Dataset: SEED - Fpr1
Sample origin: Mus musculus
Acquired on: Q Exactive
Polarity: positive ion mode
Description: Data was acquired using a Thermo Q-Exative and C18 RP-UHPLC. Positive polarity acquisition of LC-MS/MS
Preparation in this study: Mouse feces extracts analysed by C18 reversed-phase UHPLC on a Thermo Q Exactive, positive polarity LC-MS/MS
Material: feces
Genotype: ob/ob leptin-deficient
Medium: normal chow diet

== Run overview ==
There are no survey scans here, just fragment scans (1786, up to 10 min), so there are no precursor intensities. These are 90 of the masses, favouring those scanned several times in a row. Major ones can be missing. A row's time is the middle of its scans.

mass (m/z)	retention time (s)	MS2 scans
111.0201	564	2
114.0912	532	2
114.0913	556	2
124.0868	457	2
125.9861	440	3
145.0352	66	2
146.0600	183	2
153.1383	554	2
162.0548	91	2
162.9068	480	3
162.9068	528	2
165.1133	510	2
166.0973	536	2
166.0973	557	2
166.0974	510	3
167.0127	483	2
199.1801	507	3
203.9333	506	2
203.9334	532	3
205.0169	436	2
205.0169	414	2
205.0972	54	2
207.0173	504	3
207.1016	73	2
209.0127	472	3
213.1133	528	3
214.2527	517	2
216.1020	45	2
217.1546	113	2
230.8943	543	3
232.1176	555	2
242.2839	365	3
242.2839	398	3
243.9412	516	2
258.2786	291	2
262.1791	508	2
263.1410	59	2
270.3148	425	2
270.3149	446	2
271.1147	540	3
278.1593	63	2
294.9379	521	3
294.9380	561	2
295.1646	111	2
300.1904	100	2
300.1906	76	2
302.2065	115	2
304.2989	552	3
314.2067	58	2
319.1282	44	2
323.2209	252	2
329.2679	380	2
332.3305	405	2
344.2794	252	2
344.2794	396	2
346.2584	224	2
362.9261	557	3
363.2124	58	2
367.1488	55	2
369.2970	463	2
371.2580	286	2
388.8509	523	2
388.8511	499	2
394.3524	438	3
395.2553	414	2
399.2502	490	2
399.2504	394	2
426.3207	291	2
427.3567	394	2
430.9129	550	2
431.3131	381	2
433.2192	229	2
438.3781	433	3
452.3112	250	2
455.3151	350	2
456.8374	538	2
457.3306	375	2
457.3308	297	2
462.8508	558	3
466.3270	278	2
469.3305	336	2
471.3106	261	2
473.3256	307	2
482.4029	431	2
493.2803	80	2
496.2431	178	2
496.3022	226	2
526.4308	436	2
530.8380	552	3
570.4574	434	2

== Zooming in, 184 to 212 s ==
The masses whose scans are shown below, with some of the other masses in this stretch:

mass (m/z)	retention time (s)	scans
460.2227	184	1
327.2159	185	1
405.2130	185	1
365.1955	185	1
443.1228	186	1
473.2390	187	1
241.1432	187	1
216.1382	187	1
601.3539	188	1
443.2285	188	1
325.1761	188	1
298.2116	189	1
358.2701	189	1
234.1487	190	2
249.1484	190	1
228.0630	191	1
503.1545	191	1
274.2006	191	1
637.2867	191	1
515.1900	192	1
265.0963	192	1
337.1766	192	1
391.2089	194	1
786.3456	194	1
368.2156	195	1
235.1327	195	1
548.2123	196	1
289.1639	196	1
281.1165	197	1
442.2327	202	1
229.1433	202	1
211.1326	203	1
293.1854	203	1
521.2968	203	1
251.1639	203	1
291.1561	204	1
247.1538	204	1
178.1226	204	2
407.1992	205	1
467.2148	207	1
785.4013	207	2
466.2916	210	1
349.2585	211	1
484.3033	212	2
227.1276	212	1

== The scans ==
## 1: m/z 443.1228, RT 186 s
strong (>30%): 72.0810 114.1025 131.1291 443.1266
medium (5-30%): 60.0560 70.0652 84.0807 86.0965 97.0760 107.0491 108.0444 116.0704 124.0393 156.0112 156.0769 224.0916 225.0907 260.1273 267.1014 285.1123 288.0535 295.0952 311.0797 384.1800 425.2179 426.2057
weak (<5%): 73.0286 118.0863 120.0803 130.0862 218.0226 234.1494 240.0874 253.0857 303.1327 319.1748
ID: Formula candidates: C17H23N4O8S+, score 0.37. Low-mass fragments fit 156.0769 C6H10N3O2+, 131.1291 C5H15N4+, 124.0393 C6H6NO2+, 116.0704 C5H10NO2+, 114.1025 C5H12N3+, 108.0444 C6H6NO+, 107.0491 C7H7O+, 97.0760 C5H9N2+, 86.0965 C5H12N+, 84.0807 C5H10N+, 72.0810 C4H10N+, 70.0652 C4H8N+.

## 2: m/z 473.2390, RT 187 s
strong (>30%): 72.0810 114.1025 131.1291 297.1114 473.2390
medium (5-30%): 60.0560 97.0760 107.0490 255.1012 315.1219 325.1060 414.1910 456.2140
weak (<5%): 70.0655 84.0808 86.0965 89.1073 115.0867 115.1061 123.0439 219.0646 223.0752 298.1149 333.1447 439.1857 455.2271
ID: C24H33N4O6+; most likely C24H32N4O6 as [M+H]+. No structure assigned. (p = 0.94).
Peaks:
  72.0810 C4H10N+
  86.0965 C5H12N+
  97.0760 C5H9N2+
  107.0490 C7H7O+
  114.1025 C5H12N3+
  131.1291 C5H15N4+
  255.1012 C16H15O3+
  297.1114 C18H17O4+
  315.1219 C18H19O5+
  325.1060 C19H17O5+
  333.1447 C17H21N2O5+
  414.1910 C23H28NO6+ loss of CH5N3
  456.2140 C24H30N3O6+ loss of NH3
  473.2390 C24H33N4O6+ precursor

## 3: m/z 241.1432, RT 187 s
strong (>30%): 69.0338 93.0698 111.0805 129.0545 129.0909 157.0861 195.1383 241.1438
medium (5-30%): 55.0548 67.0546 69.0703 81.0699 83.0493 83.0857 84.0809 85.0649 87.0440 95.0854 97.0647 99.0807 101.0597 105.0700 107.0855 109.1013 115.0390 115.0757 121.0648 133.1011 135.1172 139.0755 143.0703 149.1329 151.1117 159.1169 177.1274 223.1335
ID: Ion C13H21O4+; neutral C13H20O4, RDBE 4; structure open.
Peaks:
  55.0548 C4H7+
  67.0546 C5H7+
  69.0338 C4H5O+
  69.0703 C5H9+
  81.0699 C6H9+
  83.0493 C5H7O+
  83.0857 C6H11+
  85.0649 C5H9O+
  87.0440 C4H7O2+
  93.0698 C7H9+
  95.0854 C7H11+
  97.0647 C6H9O+
  99.0807 C6H11O+
  101.0597 C5H9O2+
  105.0700 C8H9+
  107.0855 C8H11+
  109.1013 C8H13+
  111.0805 C7H11O+
  115.0390 C5H7O3+
  115.0757 C6H11O2+
  121.0648 C8H9O+
  129.0545 C6H9O3+
  129.0909 C7H13O2+
  133.1011 C10H13+
  135.1172 C10H15+
  139.0755 C8H11O2+
  143.0703 C7H11O3+ loss of C6H10O
  149.1329 C11H17+ loss of C2H4O4
  151.1117 C10H15O+ loss of C3H6O3
  157.0861 C8H13O3+ loss of C5H8O
  159.1169 C12H15+
  177.1274 C12H17O+ loss of CH2O2 + H2O
  195.1383 C12H19O2+ loss of CH2O2
  223.1335 C13H19O3+ loss of H2O
  241.1438 C13H21O4+ precursor

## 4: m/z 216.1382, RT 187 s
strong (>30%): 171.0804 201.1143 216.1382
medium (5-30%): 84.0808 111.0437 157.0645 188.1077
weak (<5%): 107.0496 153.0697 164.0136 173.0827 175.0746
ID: Best ion formula, uncertain: C14H18NO+. (p = 0.81).
Peaks:
  84.0808 C5H10N+
  107.0496 C7H7O+
  153.0697 C12H9+
  157.0645 C11H9O+ loss of C3H9N
  171.0804 C12H11O+ loss of C2H7N
  188.1077 C12H14NO+ loss of C2H4
  201.1143 C13H15NO+•
  216.1382 C14H18NO+ precursor

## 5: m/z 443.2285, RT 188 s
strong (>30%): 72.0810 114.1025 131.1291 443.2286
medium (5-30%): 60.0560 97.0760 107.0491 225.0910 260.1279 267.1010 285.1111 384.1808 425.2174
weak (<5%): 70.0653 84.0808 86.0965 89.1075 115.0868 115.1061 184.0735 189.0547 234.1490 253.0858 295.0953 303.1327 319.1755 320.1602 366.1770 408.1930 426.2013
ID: C23H31N4O5+; most likely C23H30N4O5 as [M+H]+. No structure assigned. (p = 0.99).
Peaks:
  72.0810 C4H10N+
  97.0760 C5H9N2+
  107.0491 C7H7O+
  114.1025 C5H12N3+
  131.1291 C5H15N4+
  225.0910 C15H13O2+
  234.1490 C14H20NO2+
  260.1279 C15H18NO3+
  267.1010 C17H15O3+
  303.1327 C16H19N2O4+
  319.1755 C16H23N4O3+
  384.1808 C22H26NO5+ loss of CH5N3
  425.2174 C23H29N4O4+ loss of H2O
  426.2013 C23H28N3O5+ loss of NH3
  443.2286 C23H31N4O5+ precursor

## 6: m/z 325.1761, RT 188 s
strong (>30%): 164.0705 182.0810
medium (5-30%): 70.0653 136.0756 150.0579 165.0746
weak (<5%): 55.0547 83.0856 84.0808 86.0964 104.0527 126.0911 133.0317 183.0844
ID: Best ion formula, uncertain: C16H25N2O5+. The call may need more than this one scan. (p = 0.50).
Peaks:
  70.0653 C4H8N+
  126.0911 C7H12NO+
  136.0756 C8H10NO+
  164.0705 C9H10NO2+
  182.0810 C9H12NO3+

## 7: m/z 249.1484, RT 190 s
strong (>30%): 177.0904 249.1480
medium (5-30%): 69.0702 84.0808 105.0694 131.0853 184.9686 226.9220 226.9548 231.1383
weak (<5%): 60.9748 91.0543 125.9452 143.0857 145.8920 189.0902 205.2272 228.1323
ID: Neutral losses: H2O to 231.1383. Low-mass fragments fit 143.0857 C11H11+, 131.0853 C10H11+, 105.0694 C8H9+, 91.0543 C7H7+, 84.0808 C5H10N+, 69.0702 C5H9+.

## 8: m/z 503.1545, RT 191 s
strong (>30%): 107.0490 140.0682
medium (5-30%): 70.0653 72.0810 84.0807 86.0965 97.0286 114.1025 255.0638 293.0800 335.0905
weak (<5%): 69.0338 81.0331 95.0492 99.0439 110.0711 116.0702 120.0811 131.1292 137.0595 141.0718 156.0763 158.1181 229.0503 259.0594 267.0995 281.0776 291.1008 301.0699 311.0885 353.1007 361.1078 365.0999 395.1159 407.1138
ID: Low-mass fragments fit 114.1025 C5H12N3+, 107.0490 C7H7O+, 97.0286 C5H5O2+, 86.0965 C5H12N+, 84.0807 C5H10N+, 72.0810 C4H10N+, 70.0653 C4H8N+.

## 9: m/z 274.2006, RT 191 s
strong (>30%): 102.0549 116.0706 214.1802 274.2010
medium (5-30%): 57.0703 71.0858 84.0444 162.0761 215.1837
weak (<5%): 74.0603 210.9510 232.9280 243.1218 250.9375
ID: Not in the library, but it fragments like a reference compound (CCCCCCCCNC(CC(=O)O)C(=O)O) offset by +28.0313 = +C2H4. Likely C14H27NO4, observed as [M+H]+. The formula is firmer than the structure.
Peaks:
  57.0703 C4H9+
  71.0858 C5H11+
  84.0444 C4H6NO+
  102.0549 C4H8NO2+
  116.0706 C5H10NO2+
  162.0761 C6H12NO4+
  214.1802 C12H24NO2+ loss of C2H4O2
  274.2010 C14H28NO4+ precursor

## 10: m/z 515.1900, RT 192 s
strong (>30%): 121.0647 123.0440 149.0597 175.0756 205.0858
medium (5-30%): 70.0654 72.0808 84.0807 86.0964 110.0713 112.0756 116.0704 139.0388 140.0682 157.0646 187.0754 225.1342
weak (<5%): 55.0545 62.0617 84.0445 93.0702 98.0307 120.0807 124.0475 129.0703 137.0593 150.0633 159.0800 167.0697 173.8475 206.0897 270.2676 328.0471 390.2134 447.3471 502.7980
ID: Low-mass fragments fit 139.0388 C7H7O3+, 123.0440 C7H7O2+, 121.0647 C8H9O+, 116.0704 C5H10NO2+, 112.0756 C6H10NO+, 110.0713 C5H8N3+, 86.0964 C5H12N+, 84.0807 C5H10N+, 72.0808 C4H10N+, 70.0654 C4H8N+.

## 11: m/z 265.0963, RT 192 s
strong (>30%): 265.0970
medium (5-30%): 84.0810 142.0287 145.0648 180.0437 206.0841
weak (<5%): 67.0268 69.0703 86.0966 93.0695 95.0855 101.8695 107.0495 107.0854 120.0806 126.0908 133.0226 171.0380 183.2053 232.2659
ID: Formula candidates: C16H13N2O2+, score 0.80; C8H17N4O4S+, score 0.15. The first would be C16H12N2O2 as [M+H]+. Assuming C16H13N2O2+: fragment formulas: 145.0648 C10H9O+, 107.0495 C7H7O+.

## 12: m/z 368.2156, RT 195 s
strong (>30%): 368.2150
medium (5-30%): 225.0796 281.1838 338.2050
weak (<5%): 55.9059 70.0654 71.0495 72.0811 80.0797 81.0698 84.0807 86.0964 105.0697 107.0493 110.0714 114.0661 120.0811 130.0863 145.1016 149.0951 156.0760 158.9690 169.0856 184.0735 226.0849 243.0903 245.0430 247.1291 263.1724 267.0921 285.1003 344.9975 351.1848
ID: Neutral losses: CH2O to 338.2050. Low-mass fragments fit 156.0760 C6H10N3O2+, 145.1016 C11H13+, 130.0863 C6H12NO2+, 120.0811 C8H10N+, 114.0661 C4H8N3O+, 110.0714 C5H8N3+, 107.0493 C7H7O+, 105.0697 C8H9+, 86.0964 C5H12N+, 84.0807 C5H10N+, 81.0698 C6H9+, 72.0811 C4H10N+, 71.0495 C4H7O+, 70.0654 C4H8N+.

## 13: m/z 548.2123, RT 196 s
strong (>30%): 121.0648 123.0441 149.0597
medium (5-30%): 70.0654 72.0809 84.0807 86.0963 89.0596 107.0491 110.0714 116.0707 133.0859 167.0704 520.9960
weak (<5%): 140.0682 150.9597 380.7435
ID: Formula candidates: C27H34NO11+, score 0.80. Assuming C27H34NO11+: fragment formulas: 167.0704 C9H11O3+, 149.0597 C9H9O2+, 133.0859 C6H13O3+, 123.0441 C7H7O2+, 121.0648 C8H9O+, 107.0491 C7H7O+, 89.0596 C4H9O2+.

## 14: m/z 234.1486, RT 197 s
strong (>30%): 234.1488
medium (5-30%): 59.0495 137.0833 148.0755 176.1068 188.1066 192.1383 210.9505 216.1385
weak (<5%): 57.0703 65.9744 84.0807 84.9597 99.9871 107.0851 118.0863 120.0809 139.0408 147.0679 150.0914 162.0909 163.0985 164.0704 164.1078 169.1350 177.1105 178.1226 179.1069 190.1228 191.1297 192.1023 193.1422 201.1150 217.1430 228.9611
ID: The ion is C14H20NO2+. (p = 0.97).
Peaks:
  59.0495 C3H7O+
  84.0807 C5H10N+
  107.0851 C8H11+
  118.0863 C5H12NO2+
  120.0809 C8H10N+
  137.0833 C8H11NO+•
  148.0755 C9H10NO+ loss of C5H10O
  150.0914 C9H12NO+ loss of C5H8O
  162.0909 C10H12NO+ loss of C4H8O
  164.0704 C9H10NO2+ loss of C5H10
  164.1078 C10H14NO+ loss of C4H6O
  176.1068 C11H14NO+ loss of C3H6O
  179.1069 C11H15O2+ loss of C3H5N
  188.1066 C12H14NO+ loss of C2H6O
  190.1228 C12H16NO+ loss of C2H4O
  192.1023 C11H14NO2+ loss of C3H6
  192.1383 C12H18NO+ loss of C2H2O
  201.1150 C13H15NO+•
  216.1385 C14H18NO+ loss of H2O
  234.1488 C14H20NO2+ precursor

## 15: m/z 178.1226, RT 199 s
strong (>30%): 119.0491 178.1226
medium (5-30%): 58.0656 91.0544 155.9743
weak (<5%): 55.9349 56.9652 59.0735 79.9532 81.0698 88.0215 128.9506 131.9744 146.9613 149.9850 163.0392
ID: The ion is C11H16NO+. (p = 1.00).
Peaks:
  58.0656 C3H8N+
  91.0544 C7H7+ loss of C4H9NO
  119.0491 C8H7O+ loss of C3H9N
  178.1226 C11H16NO+ precursor
Chance of each structure for C11H16NO [M]+:
  (2-formylphenyl)methyl-trimethylazanium, C[N+](C)(C)Cc1ccccc1C=O 28%
  trimethyl(phenacyl)azanium, C[N+](C)(C)CC(=O)c1ccccc1 17%
  (3-formylphenyl)methyl-trimethylazanium, C[N+](C)(C)Cc1cccc(C=O)c1 11%
  (4-formylphenyl)methyl-trimethylazanium, C[N+](C)(C)Cc1ccc(C=O)cc1 7%
  none of these 37%

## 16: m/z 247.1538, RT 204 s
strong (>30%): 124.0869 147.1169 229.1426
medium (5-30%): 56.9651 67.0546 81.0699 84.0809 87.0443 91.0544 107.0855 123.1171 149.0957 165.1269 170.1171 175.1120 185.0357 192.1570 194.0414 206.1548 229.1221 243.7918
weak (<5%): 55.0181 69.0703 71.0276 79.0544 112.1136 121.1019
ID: C12H23O5+; most likely C12H22O5 as [M+H]+. No structure assigned. (p = 0.96).
Peaks:
  55.0181 C3H3O+
  67.0546 C5H7+
  69.0703 C5H9+
  79.0544 C6H7+
  81.0699 C6H9+
  87.0443 C4H7O2+
  91.0544 C7H7+
  107.0855 C8H11+
  121.1019 C9H13+
  123.1171 C9H15+
  147.1169 C11H15+
  149.0957 C10H13O+
  165.1269 C11H17O+
  175.1120 C12H15O+
  229.1426 C12H21O4+ loss of H2O

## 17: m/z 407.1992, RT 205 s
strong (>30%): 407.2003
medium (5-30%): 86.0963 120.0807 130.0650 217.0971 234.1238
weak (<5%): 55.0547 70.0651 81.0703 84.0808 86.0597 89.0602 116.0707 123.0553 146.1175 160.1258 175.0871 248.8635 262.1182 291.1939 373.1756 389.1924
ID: Low-mass fragments fit 146.1175 C7H16NO2+, 130.0650 C9H8N+, 123.0553 C6H7N2O+, 120.0807 C8H10N+, 116.0707 C5H10NO2+, 89.0602 C4H9O2+, 86.0963 C5H12N+, 86.0597 C4H8NO+, 84.0808 C5H10N+, 81.0703 C6H9+, 70.0651 C4H8N+, 55.0547 C4H7+.

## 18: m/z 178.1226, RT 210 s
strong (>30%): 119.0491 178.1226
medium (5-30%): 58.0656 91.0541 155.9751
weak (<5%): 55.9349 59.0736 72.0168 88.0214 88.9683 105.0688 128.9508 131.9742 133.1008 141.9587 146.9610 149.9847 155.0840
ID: The ion is C11H16NO+. (p = 1.00).
Peaks:
  58.0656 C3H8N+
  91.0541 C7H7+ loss of C4H9NO
  119.0491 C8H7O+ loss of C3H9N
  178.1226 C11H16NO+ precursor
Chance of each structure for C11H16NO [M]+:
  (2-formylphenyl)methyl-trimethylazanium, C[N+](C)(C)Cc1ccccc1C=O 28%
  trimethyl(phenacyl)azanium, C[N+](C)(C)CC(=O)c1ccccc1 17%
  (3-formylphenyl)methyl-trimethylazanium, C[N+](C)(C)Cc1cccc(C=O)c1 11%
  (4-formylphenyl)methyl-trimethylazanium, C[N+](C)(C)Cc1ccc(C=O)cc1 7%
  none of these 37%

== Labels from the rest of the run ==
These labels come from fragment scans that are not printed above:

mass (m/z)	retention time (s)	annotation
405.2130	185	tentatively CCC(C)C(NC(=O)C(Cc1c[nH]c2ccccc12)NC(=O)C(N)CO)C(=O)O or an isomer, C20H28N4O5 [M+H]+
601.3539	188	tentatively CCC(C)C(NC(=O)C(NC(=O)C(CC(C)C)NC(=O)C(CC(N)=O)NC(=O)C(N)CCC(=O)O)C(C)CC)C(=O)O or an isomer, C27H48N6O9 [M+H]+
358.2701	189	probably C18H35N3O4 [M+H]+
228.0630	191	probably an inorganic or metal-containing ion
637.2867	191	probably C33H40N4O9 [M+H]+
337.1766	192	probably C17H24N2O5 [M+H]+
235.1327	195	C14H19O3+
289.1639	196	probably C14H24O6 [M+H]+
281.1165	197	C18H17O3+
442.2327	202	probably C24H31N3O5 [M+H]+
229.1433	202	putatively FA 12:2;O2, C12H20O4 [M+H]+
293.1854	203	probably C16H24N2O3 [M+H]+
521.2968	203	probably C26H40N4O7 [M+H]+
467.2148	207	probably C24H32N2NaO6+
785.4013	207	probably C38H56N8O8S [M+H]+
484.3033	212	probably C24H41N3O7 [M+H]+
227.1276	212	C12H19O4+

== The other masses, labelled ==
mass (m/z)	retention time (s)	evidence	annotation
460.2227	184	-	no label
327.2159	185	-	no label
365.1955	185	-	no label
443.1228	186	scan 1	no label
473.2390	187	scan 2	probably C24H32N4O6 [M+H]+
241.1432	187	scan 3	C13H21O4+
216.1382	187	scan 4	tentatively C14H18NO+
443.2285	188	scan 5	probably C23H30N4O5 [M+H]+
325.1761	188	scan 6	tentatively C16H25N2O5+
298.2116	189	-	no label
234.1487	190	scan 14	C14H20NO2+
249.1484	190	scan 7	no label
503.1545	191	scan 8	no label
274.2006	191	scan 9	probably C14H27NO4 [M+H]+
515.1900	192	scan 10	no label
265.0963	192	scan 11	no label
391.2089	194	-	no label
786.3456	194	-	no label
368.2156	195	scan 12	no label
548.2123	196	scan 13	no label
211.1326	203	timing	probably [M+H-H2O]+ of the molecule that gives 229.1433 (putatively FA 12:2;O2)
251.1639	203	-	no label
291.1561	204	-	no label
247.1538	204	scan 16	probably C12H22O5 [M+H]+
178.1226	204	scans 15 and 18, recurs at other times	C11H16NO+ (perhaps background, or a peak's tail)
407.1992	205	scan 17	no label
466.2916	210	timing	probably [M+H-H2O]+ of the molecule that gives 484.3033 (C24H41N3O7)
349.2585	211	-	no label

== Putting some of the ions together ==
- At 202 s, 2 masses probably come from one molecule, putatively FA 12:2;O2 (C12H20O4): 229.1433 [M+H]+ and 211.1326 [M+H-H2O]+.
- At 212 s, 2 masses probably come from one molecule, C24H41N3O7: 484.3033 [M+H]+ and 466.2916 [M+H-H2O]+.